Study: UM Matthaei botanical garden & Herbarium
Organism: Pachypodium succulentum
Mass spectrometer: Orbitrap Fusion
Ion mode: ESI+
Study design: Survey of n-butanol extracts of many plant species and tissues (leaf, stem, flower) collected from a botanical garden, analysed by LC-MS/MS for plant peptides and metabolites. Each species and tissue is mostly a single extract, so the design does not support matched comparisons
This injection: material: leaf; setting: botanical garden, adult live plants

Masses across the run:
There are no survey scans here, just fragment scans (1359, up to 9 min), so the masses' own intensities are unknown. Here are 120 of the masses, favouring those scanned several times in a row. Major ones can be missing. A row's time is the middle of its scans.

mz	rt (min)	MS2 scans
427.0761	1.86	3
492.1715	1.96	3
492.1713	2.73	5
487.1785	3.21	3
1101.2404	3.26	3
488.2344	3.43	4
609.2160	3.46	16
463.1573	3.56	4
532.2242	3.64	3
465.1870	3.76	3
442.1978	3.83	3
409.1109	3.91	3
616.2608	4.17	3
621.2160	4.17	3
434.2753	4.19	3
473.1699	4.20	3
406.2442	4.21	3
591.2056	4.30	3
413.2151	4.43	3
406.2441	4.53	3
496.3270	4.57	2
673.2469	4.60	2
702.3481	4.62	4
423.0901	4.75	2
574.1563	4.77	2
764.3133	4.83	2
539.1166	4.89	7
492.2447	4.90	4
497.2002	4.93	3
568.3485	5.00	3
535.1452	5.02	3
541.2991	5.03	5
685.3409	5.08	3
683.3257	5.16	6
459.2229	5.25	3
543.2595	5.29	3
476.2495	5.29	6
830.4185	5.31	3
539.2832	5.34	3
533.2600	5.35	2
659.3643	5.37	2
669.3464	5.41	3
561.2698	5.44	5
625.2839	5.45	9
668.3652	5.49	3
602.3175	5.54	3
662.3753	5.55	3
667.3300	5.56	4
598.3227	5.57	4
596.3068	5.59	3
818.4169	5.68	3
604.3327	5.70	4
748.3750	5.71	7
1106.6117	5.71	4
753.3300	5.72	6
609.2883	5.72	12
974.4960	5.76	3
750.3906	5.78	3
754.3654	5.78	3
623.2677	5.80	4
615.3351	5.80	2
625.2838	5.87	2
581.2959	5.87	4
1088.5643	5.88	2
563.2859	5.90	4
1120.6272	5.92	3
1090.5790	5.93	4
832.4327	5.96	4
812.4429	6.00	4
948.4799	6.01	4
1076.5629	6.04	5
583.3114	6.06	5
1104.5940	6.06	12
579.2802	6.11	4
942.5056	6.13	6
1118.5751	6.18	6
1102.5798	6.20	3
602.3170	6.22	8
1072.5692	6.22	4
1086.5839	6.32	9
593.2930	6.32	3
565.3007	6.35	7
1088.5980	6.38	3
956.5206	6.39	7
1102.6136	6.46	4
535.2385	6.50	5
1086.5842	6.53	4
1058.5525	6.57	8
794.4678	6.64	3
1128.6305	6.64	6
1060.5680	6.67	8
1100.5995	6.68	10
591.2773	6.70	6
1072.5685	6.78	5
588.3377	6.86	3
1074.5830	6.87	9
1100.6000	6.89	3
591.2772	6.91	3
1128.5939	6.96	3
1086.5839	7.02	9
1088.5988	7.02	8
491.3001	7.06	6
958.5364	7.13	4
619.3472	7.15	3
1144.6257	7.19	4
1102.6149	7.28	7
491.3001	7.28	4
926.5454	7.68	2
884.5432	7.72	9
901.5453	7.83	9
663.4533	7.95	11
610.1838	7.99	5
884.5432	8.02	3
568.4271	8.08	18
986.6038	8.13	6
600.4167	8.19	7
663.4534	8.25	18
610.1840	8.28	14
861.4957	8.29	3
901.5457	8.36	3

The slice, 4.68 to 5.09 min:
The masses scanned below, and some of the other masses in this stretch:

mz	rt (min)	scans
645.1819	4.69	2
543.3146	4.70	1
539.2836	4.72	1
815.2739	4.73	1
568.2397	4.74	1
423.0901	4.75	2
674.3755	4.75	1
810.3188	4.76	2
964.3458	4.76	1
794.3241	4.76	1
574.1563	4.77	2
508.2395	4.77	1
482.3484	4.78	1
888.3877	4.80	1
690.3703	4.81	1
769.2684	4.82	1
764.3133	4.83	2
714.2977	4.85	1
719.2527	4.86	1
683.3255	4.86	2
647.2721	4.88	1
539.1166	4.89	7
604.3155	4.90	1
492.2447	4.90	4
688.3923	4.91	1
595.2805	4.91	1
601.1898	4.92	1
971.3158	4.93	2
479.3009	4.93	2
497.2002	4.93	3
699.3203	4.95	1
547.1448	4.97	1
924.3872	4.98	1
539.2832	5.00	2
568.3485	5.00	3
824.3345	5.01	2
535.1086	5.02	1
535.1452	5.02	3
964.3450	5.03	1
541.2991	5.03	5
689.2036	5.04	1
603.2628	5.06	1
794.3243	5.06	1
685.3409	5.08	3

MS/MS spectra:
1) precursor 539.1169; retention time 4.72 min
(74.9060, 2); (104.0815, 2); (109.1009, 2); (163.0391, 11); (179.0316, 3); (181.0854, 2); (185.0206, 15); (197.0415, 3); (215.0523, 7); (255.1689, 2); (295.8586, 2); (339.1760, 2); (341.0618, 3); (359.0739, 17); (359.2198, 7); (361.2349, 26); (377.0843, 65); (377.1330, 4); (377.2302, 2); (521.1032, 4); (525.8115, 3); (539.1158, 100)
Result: Isochlorogenic acid A, O=C(C=Cc1ccc(O)c(O)c1)OC1CC(O)(C(=O)O)CC(OC(=O)C=Cc2ccc(O)c(O)c2)C1O or a close isomer (C25H24O12, [M+Na]+). Class: Organooxygen compounds.
Peak assignments:
  539.1158 C25H24NaO12+ precursor
  521.1032 C25H22NaO11+ (loss of H2O)
  377.0843 C16H18NaO9+
  359.0739 C16H16NaO8+
  341.0618 C16H14NaO7+
  215.0523 C7H12NaO6+
  197.0415 C7H10NaO5+
  185.0206 C9H6NaO3+
  179.0316 C7H8NaO4+
  163.0391 C9H7O3+
Chance of each structure for C25H24O12 [M+Na]+:
  Isochlorogenic acid A, O=C(C=Cc1ccc(O)c(O)c1)OC1CC(O)(C(=O)O)CC(OC(=O)C=Cc2ccc(O)c(O)c2)C1O: 0.36
  3,4-di-O-caffeoylquinic acid, O=C(C=Cc1ccc(O)c(O)c1)OC1CC(O)(C(=O)O)CC(O)C1OC(=O)C=Cc1ccc(O)c(O)c1: 0.10
  Cynarin, O=C(C=Cc1ccc(O)c(O)c1)OC1CC(OC(=O)C=Cc2ccc(O)c(O)c2)(C(=O)O)CC(O)C1O: 0.08
  1,4-Dicaffeoylquinic acid, O=C(C=Cc1ccc(O)c(O)c1)OC1C(O)CC(OC(=O)C=Cc2ccc(O)c(O)c2)(C(=O)O)CC1O: 0.04
  none of these: 0.42

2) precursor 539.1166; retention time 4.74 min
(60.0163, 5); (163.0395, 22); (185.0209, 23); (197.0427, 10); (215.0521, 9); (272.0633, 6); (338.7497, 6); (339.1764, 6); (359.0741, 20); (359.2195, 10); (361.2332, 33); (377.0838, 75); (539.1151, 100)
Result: Isochlorogenic acid A, O=C(C=Cc1ccc(O)c(O)c1)OC1CC(O)(C(=O)O)CC(OC(=O)C=Cc2ccc(O)c(O)c2)C1O or a close isomer (C25H24O12, [M+Na]+). Class: Organooxygen compounds.
Peak assignments:
  539.1151 C25H24NaO12+ precursor
  377.0838 C16H18NaO9+
  359.0741 C16H16NaO8+
  215.0521 C7H12NaO6+
  197.0427 C7H10NaO5+
  185.0209 C9H6NaO3+
  163.0395 C9H7O3+
Chance of each structure for C25H24O12 [M+Na]+:
  Isochlorogenic acid A, O=C(C=Cc1ccc(O)c(O)c1)OC1CC(O)(C(=O)O)CC(OC(=O)C=Cc2ccc(O)c(O)c2)C1O: 0.36
  3,4-di-O-caffeoylquinic acid, O=C(C=Cc1ccc(O)c(O)c1)OC1CC(O)(C(=O)O)CC(O)C1OC(=O)C=Cc1ccc(O)c(O)c1: 0.10
  Cynarin, O=C(C=Cc1ccc(O)c(O)c1)OC1CC(OC(=O)C=Cc2ccc(O)c(O)c2)(C(=O)O)CC(O)C1O: 0.08
  1,4-Dicaffeoylquinic acid, O=C(C=Cc1ccc(O)c(O)c1)OC1C(O)CC(OC(=O)C=Cc2ccc(O)c(O)c2)(C(=O)O)CC1O: 0.04
  none of these: 0.42

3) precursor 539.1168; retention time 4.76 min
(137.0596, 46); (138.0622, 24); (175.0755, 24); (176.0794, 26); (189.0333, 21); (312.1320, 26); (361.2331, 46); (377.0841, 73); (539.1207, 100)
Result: Ion C25H24NaO12+, likely [M+Na]+ of C25H24O12; structure open.
Peak assignments:
  539.1207 C25H24NaO12+ precursor
  377.0841 C16H18NaO9+
  175.0755 C11H11O2+
  137.0596 C8H9O2+
Chance of each structure for C25H24O12 [M+Na]+:
  Isochlorogenic acid A, O=C(C=Cc1ccc(O)c(O)c1)OC1CC(O)(C(=O)O)CC(OC(=O)C=Cc2ccc(O)c(O)c2)C1O: 0.34
  3,4-di-O-caffeoylquinic acid, O=C(C=Cc1ccc(O)c(O)c1)OC1CC(O)(C(=O)O)CC(O)C1OC(=O)C=Cc1ccc(O)c(O)c1: 0.05
  none of these: 0.61

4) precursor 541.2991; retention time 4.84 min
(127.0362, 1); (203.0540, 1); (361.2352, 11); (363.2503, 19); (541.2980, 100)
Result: Ion C26H46NaO10+, likely [M+Na]+ of C26H46O10; structure open.
Peak assignments:
  541.2980 C26H46NaO10+ precursor
  363.2503 C20H36NaO4+
  361.2352 C20H34NaO4+

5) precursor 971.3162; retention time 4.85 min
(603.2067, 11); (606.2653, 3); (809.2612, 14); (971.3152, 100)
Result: Ion formula probably C45H56NaO22+.
Peak assignments:
  971.3152 C45H56NaO22+ precursor
  809.2612 C39H46NaO17+

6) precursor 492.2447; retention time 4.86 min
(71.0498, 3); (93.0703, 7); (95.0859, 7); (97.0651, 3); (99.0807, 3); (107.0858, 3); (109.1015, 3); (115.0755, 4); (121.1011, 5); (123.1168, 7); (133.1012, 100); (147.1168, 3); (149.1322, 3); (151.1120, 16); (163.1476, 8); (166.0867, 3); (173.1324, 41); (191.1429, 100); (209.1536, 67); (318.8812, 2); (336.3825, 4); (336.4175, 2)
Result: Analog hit: Salvionoside B | CC1=CC(=O)CC(C)(C)C1C=CC(C)OC1OC(CO)C(O)C(O)C1OC1OCC(O)(CO)C1O | [M+NH4]+ | delta -28.0313 | -C2H4. So [M+NH4]+ of C22H34O11. Treat the relationship as a lead only.
Peak assignments:
  209.1536 C13H21O2+
  191.1429 C13H19O+
  173.1324 C13H17+
  163.1476 C12H19+
  149.1322 C11H17+
  147.1168 C11H15+
  133.1012 C10H13+
  121.1011 C9H13+
  107.0858 C8H11+
  93.0703 C7H9+

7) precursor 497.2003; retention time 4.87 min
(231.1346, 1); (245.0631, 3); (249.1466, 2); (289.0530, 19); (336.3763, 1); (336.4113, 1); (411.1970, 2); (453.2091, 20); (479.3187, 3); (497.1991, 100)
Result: Comes out with scan 6, and together they fit one molecule, C22H34O11, as [M+NH4]+ there and [M+Na]+ here. That would make the ion C22H34NaO11+.
Peak assignments:
  497.1991 C22H34NaO11+ precursor
  453.2091 C21H34NaO9+ (loss of CO2)
  289.0530 C9H14NaO9+
  249.1466 C13H22NaO3+
  245.0631 C8H14NaO7+
  231.1346 C13H20NaO2+

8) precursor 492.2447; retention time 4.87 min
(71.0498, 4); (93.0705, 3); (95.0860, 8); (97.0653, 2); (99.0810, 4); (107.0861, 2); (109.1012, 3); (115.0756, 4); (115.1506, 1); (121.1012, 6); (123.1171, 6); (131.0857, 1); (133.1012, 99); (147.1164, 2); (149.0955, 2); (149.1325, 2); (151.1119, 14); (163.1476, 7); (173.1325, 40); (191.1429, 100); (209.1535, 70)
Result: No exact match. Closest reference: Salvionoside B, CC1=CC(=O)CC(C)(C)C1C=CC(C)OC1OC(CO)C(O)C(O)C1OC1OCC(O)(CO)C1O ([M+NH4]+ 520.2752), shifted by -28.0313 (-C2H4). So [M+NH4]+ of C22H34O11. The link is tentative.
Peak assignments:
  209.1535 C13H21O2+
  191.1429 C13H19O+
  173.1325 C13H17+
  163.1476 C12H19+
  149.1325 C11H17+
  147.1164 C11H15+
  133.1012 C10H13+
  121.1012 C9H13+
  107.0861 C8H11+
  93.0705 C7H9+

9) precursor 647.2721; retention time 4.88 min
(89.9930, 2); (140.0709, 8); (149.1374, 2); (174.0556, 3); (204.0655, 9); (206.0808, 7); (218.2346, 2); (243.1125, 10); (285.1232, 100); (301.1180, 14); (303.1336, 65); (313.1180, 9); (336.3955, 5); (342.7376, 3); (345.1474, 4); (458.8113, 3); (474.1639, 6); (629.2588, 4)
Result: Ion C34H39N4O9+, likely [M+H]+ of C34H38N4O9; structure open. This scan alone may not settle the call.
Peak assignments:
  629.2588 C34H37N4O8+ (loss of H2O)
  313.1180 C17H17N2O4+
  303.1336 C16H19N2O4+
  301.1180 C16H17N2O4+
  285.1232 C16H17N2O3+
  243.1125 C14H15N2O2+
  206.0808 C11H12NO3+
  204.0655 C11H10NO3+
  140.0709 C7H10NO2+
Chance of each structure for C34H38N4O9 [M+H]+:
  COC(=O)C1C(=O)c2c([nH]c(Cc3[nH]c(C=O)c(C)c3CCO)c2C)C1c1[nH]c(C=C2NC(=O)C(CO)=C2C)c(C)c1CCC(=O)O (in silico): 0.11
  none of these: 0.89

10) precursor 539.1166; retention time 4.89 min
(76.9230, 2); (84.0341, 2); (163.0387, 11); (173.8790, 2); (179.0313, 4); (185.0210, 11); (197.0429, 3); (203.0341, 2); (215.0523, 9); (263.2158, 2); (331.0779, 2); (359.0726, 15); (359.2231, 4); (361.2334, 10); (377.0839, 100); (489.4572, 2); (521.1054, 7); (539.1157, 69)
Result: [M+Na]+, C25H24O12, O=C(C=Cc1ccc(O)c(O)c1)OC1CC(O)(C(=O)O)CC(OC(=O)C=Cc2ccc(O)c(O)c2)C1O, Isochlorogenic acid A [level 2]. Belongs to Organooxygen compounds.
Peak assignments:
  539.1157 C25H24NaO12+ precursor
  521.1054 C25H22NaO11+ (loss of H2O)
  377.0839 C16H18NaO9+
  359.0726 C16H16NaO8+
  331.0779 C15H16NaO7+
  215.0523 C7H12NaO6+
  203.0341 C11H7O4+
  197.0429 C7H10NaO5+
  185.0210 C9H6NaO3+
  179.0313 C7H8NaO4+
  163.0387 C9H7O3+ caffeoyl acylium

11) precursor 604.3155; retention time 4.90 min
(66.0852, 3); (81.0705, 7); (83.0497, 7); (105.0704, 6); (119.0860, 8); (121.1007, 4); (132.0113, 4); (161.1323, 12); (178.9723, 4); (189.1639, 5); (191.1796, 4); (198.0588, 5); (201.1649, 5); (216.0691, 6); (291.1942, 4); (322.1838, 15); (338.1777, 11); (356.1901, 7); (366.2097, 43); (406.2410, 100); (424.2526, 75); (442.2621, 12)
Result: The ion is C25H50NO15+. This scan alone may not settle the call.

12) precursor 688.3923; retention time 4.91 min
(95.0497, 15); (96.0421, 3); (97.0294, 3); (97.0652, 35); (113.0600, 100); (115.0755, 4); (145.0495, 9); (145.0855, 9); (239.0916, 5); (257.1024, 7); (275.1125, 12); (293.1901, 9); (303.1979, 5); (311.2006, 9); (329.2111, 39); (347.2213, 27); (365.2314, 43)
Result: Ion C34H58NO13+, likely [M+NH4]+ of C34H54O13; structure open. Class: Steroids and steroid derivatives.
Peak assignments:
  365.2314 C21H33O5+
  347.2213 C21H31O4+
  329.2111 C21H29O3+
  311.2006 C21H27O2+
  293.1901 C21H25O+
  275.1125 C12H19O7+
  257.1024 C12H17O6+
  239.0916 C12H15O5+
  145.0855 C7H13O3+
  145.0495 C6H9O4+
  113.0600 C6H9O2+
  97.0652 C6H9O+
  95.0497 C6H7O+

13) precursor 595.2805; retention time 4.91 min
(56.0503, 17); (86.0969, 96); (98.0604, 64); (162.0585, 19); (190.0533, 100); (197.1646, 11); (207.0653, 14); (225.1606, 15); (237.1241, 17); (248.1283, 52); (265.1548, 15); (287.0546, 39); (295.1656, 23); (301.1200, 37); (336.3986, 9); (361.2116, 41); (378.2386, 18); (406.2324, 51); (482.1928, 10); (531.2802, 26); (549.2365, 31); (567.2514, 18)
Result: Neutral losses: C2H4 to 567.2514. Low-mass fragments fit 98.0604 C5H8NO+, 86.0969 C5H12N+, 56.0503 C3H6N+. Commonly read as 86.0969 (leucine or isoleucine immonium), though other structures fit. Candidate ion formulas, none certain: C36H39N2O6+ 0.13.

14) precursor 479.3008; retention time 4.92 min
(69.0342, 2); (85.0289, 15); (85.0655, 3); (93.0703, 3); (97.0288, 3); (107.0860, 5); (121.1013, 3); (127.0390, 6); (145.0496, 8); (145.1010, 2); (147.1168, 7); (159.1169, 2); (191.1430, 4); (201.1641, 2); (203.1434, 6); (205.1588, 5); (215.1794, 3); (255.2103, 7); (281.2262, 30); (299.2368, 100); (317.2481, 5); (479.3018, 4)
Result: The ion is C27H43O7+. Class: Steroids and steroid derivatives.
Peak assignments:
  479.3018 C27H43O7+ precursor
  317.2481 C21H33O2+
  299.2368 C21H31O+
  281.2262 C21H29+
  255.2103 C19H27+
  205.1588 C14H21O+
  203.1434 C14H19O+
  191.1430 C13H19O+
  147.1168 C11H15+
  145.0496 C6H9O4+
  127.0390 C6H7O3+
  107.0860 C8H11+
  85.0289 C4H5O2+
Chance of each structure for C27H42O7 [M+H]+:
  pregnenolone 3-glucoside, CC(=O)C1CCC2C3CC=C4CC(OC5OC(CO)C(O)C(O)C5O)CCC4(C)C3CCC12C: 0.19
  none of these: 0.81

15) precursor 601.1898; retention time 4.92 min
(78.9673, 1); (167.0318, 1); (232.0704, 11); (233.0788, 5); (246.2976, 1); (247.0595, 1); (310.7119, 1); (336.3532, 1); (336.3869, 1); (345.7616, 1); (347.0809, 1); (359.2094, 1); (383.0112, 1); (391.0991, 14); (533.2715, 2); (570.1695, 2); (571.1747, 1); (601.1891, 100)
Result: Ion formula probably C28H34NaO13+. This scan alone may not settle the call.
Peak assignments:
  601.1891 C28H34NaO13+ precursor
  570.1695 C27H31NaO12+•
  391.0991 C17H20NaO9+
  347.0809 C10H19O13+
  247.0595 C13H11O5+
  233.0788 C11H14NaO4+
  232.0704 C11H13NaO4+•
  167.0318 C6H8NaO4+

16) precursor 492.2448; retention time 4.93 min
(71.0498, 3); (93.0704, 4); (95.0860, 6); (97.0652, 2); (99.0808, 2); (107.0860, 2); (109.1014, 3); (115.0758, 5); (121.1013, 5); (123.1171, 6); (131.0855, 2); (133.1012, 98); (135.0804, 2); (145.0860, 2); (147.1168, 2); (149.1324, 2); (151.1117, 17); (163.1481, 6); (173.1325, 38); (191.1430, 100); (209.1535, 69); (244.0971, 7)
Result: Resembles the [M+NH4]+ spectrum of Salvionoside B (CC1=CC(=O)CC(C)(C)C1C=CC(C)OC1OC(CO)C(O)C(O)C1OC1OCC(O)(CO)C1O, m/z 520.2752); the precursor differs by -C2H4. So [M+NH4]+ of C22H34O11. The link is tentative.
Peak assignments:
  209.1535 C13H21O2+
  191.1430 C13H19O+
  173.1325 C13H17+
  163.1481 C12H19+
  149.1324 C11H17+
  147.1168 C11H15+
  135.0804 C9H11O+
  133.1012 C10H13+
  121.1013 C9H13+
  107.0860 C8H11+
  93.0704 C7H9+

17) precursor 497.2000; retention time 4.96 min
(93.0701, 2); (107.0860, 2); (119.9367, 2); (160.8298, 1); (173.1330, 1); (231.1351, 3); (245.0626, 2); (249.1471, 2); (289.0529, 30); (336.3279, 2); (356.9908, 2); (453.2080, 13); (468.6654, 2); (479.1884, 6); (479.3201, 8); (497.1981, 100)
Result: Appears at about the same time as scan 6, and the two masses fit one molecule, C22H34O11, as [M+NH4]+ there and [M+Na]+ here. The ion is then C22H34NaO11+.
Peak assignments:
  497.1981 C22H34NaO11+ precursor
  479.1884 C22H32NaO10+ (loss of H2O)
  453.2080 C21H34NaO9+ (loss of CO2)
  289.0529 C9H14NaO9+
  249.1471 C13H22NaO3+
  245.0626 C8H14NaO7+
  231.1351 C13H20NaO2+
  173.1330 C13H17+
  107.0860 C8H11+
  93.0701 C7H9+

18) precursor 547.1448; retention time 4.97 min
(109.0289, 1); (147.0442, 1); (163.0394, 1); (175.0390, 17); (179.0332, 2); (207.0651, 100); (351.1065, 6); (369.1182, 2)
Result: Ion C26H27O13+, likely [M+H]+ of C26H26O13; structure open.
Peak assignments:
  351.1065 C17H19O8+
  207.0651 C11H11O4+
  175.0390 C10H7O3+
Chance of each structure for C26H26O13 [M+H]+:
  COc1cc(C=CC(=O)OCC2OC(Oc3cc4oc(=O)ccc4cc3O)C(O)C(O)C2O)cc(OC)c1O (in silico): 0.06
  COc1cc(C=CC(=O)OCC2OC(Oc3cc4ccc(=O)oc4cc3O)C(O)C(O)C2O)cc(OC)c1O (in silico): 0.06
  none of these: 0.88

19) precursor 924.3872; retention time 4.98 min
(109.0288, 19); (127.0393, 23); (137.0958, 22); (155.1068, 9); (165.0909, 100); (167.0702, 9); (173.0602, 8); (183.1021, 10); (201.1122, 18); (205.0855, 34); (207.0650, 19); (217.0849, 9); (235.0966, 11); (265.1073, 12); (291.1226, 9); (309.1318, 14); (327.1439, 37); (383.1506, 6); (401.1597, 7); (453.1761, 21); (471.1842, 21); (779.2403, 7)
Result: The ion is C44H62NO20+.
Peak assignments:
  779.2403 C36H43O19+
  453.1761 C22H29O10+
  401.1597 C22H25O7+
  383.1506 C22H23O6+
  327.1439 C16H23O7+
  291.1226 C16H19O5+
  265.1073 C14H17O5+
  235.0966 C13H15O4+
  207.0650 C11H11O4+
  205.0855 C12H13O3+
  201.1122 C10H17O4+
  183.1021 C10H15O3+
  173.0602 C11H9O2+
  167.0702 C9H11O3+
  165.0909 C10H13O2+
  155.1068 C9H15O2+
  137.0958 C9H13O+
  127.0393 C6H7O3+
  109.0288 C6H5O2+

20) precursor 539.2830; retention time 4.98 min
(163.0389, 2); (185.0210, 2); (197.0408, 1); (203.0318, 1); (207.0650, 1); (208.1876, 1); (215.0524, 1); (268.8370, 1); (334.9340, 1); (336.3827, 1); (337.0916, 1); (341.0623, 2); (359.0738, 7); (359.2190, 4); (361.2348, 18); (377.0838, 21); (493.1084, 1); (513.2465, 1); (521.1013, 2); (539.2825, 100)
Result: The ion is C26H44NaO10+. This scan alone may not settle the call.

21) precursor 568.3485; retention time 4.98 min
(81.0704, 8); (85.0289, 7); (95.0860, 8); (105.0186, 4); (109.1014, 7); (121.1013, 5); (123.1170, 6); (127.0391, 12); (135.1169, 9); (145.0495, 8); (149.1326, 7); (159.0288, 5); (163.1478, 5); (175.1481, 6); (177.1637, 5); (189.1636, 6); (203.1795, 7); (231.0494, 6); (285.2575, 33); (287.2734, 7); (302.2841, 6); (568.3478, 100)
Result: Ion formula probably C30H50NO9+.
Peak assignments:
  568.3478 C30H50NO9+ precursor
  302.2841 C21H36N+
  287.2734 C21H35+
  285.2575 C21H33+
  231.0494 C9H11O7+
  203.1795 C15H23+
  189.1636 C14H21+
  177.1637 C13H21+
  175.1481 C13H19+
  163.1478 C12H19+
  159.0288 C6H7O5+
  149.1326 C11H17+
  145.0495 C6H9O4+
  135.1169 C10H15+
  127.0391 C6H7O3+
  123.1170 C9H15+
  121.1013 C9H13+
  109.1014 C8H13+
  105.0186 C3H5O4+
  95.0860 C7H11+
  85.0289 C4H5O2+
  81.0704 C6H9+

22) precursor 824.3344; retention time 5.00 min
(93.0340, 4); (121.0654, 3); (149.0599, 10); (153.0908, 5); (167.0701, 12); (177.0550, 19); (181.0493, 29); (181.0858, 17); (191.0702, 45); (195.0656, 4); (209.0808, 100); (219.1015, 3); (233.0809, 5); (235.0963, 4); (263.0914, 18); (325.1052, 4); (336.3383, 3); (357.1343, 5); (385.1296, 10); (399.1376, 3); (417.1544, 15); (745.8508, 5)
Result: Ion C39H54NO18+, likely [M+NH4]+ of C39H50O18; structure open. Class: Lignan glycosides.
Peak assignments:
  417.1544 C22H25O8+
  385.1296 C21H21O7+
  357.1343 C20H21O6+
  263.0914 C14H15O5+
  235.0963 C13H15O4+
  233.0809 C13H13O4+
  209.0808 C11H13O4+
  195.0656 C10H11O4+
  191.0702 C11H11O3+
  181.0858 C10H13O3+
  181.0493 C9H9O4+
  177.0550 C10H9O3+
  167.0701 C9H11O3+
  153.0908 C9H13O2+
  149.0599 C9H9O2+
  93.0340 C6H5O+
Chance of each structure for C39H50O18 [M+NH4]+:
  COc1cc(C2OCC3C(c4cc(OC)c(OC(CO)C(O)c5cc(OC)c(OC6OC(CO)C(O)C(O)C6O)c(OC)c5)c(OC)c4)OCC23)cc(OC)c1O: 0.09
  COc1cc(C(O)C(CO)Oc2c(OC)cc(C3OCC4C(c5cc(OC)c(OC6OC(CO)C(O)C(O)C6O)c(OC)c5)OCC34)cc2OC)cc(OC)c1O: 0.07
  none of these: 0.84

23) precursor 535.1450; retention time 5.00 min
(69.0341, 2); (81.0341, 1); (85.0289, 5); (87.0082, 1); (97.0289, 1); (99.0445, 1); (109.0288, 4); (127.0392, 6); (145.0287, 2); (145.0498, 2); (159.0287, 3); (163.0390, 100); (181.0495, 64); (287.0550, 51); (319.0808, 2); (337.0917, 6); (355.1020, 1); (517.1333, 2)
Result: Ion C25H27O13+, likely [M+H]+ of C25H26O13; structure open. Class: Organooxygen compounds.
Peak assignments:
  337.0917 C16H17O8+
  287.0550 C15H11O6+
  181.0495 C9H9O4+
  163.0390 C9H7O3+
  127.0392 C6H7O3+
  85.0289 C4H5O2+

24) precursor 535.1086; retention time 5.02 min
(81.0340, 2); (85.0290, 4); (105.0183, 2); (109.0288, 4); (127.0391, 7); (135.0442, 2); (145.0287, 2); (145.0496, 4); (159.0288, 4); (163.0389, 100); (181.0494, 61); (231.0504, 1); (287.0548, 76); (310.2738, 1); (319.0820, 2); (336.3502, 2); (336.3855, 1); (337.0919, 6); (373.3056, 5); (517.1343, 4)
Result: Ion C24H23O14+, likely [M+H]+ of C24H22O14; structure open.
Peak assignments:
  337.0919 C16H17O8+
  287.0548 C15H11O6+
  181.0494 C9H9O4+
  163.0389 C9H7O3+
  127.0391 C6H7O3+

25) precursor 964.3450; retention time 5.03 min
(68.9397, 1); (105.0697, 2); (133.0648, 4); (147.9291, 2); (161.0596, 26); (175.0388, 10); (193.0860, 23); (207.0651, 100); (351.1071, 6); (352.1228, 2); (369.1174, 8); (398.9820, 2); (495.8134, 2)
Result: Ion formula probably C45H58NO22+. This ion alone may not settle the call.
Peak assignments:
  369.1174 C17H21O9+
  351.1071 C17H19O8+
  207.0651 C11H11O4+
  193.0860 C11H13O3+
  175.0388 C10H7O3+
  161.0596 C10H9O2+

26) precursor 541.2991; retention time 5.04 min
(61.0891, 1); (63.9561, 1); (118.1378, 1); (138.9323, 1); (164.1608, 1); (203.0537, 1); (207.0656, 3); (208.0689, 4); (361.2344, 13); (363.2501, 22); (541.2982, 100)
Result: Ion C26H46NaO10+, likely [M+Na]+ of C26H46O10; structure open.
Peak assignments:
  541.2982 C26H46NaO10+ precursor
  363.2501 C20H36NaO4+
  361.2344 C20H34NaO4+
  207.0656 C11H11O4+
  203.0537 C6H12NaO6+

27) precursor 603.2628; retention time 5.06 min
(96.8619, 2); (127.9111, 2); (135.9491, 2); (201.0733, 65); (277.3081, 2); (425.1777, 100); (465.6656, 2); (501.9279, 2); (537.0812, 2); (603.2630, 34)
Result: Ion formula probably C28H43O14+. This scan alone may not settle the call.

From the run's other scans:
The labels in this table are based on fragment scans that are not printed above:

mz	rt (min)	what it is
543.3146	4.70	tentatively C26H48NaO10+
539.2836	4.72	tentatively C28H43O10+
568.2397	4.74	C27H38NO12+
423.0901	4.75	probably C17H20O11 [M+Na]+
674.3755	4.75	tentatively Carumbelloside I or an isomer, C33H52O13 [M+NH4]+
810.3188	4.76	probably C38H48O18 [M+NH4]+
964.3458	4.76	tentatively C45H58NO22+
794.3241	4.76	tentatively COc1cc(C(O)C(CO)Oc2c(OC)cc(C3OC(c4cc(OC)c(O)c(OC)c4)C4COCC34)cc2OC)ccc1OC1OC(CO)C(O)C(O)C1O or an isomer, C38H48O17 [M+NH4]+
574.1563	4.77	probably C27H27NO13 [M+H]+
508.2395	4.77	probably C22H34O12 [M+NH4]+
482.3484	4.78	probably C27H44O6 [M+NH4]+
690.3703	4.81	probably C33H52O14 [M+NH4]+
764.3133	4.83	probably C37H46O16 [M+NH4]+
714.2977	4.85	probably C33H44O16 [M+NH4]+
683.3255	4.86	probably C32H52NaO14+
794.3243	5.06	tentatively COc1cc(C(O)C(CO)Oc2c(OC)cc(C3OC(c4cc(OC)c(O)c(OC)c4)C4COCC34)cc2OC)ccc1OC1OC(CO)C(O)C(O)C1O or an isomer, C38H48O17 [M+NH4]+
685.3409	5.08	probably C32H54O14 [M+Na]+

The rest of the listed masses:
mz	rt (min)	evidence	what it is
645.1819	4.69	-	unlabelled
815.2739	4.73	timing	probably [M+Na]+ of the molecule that gives 810.3188 (C38H48O18)
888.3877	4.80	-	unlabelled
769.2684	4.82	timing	probably [M+Na]+ of the molecule that gives 764.3133 (C37H46O16)
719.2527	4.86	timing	probably [M+Na]+ of the molecule that gives 714.2977 (C33H44O16)
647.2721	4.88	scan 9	probably C34H38N4O9 [M+H]+
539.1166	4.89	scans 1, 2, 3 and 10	Isochlorogenic acid A or an isomer, C25H24O12 [M+Na]+
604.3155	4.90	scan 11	probably C25H50NO15+
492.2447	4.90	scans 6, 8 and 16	probably C22H34O11 [M+NH4]+
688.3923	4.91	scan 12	probably C34H54O13 [M+NH4]+
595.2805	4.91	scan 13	unlabelled
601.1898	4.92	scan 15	tentatively C28H34NaO13+
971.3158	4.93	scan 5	tentatively C45H56NaO22+
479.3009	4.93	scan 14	C27H43O7+
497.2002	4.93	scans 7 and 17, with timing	probably [M+Na]+ of the molecule that gives 492.2447 (C22H34O11)
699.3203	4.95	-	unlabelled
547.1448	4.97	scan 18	probably C26H26O13 [M+H]+
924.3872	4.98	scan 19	C44H62NO20+
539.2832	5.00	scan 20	probably C26H44NaO10+
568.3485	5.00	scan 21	tentatively C30H50NO9+
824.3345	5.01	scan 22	probably C39H50O18 [M+NH4]+
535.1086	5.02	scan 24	probably C24H22O14 [M+H]+
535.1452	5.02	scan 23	probably C25H26O13 [M+H]+
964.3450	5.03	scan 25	tentatively C45H58NO22+
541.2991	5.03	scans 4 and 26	probably C26H46O10 [M+Na]+
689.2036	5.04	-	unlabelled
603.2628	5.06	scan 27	tentatively C28H43O14+

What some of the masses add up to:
- At 4.76 min, 2 masses probably come from one molecule, C38H48O18: 810.3188 [M+NH4]+ and 815.2739 [M+Na]+.
- At 4.83 min, 2 masses probably come from one molecule, C37H46O16: 764.3133 [M+NH4]+ and 769.2684 [M+Na]+.
- At 4.85 min, 2 masses probably come from one molecule, C33H44O16: 714.2977 [M+NH4]+ and 719.2527 [M+Na]+.
- At 4.90 min, 2 masses probably come from one molecule, C22H34O11: 492.2447 [M+NH4]+ and 497.2002 [M+Na]+.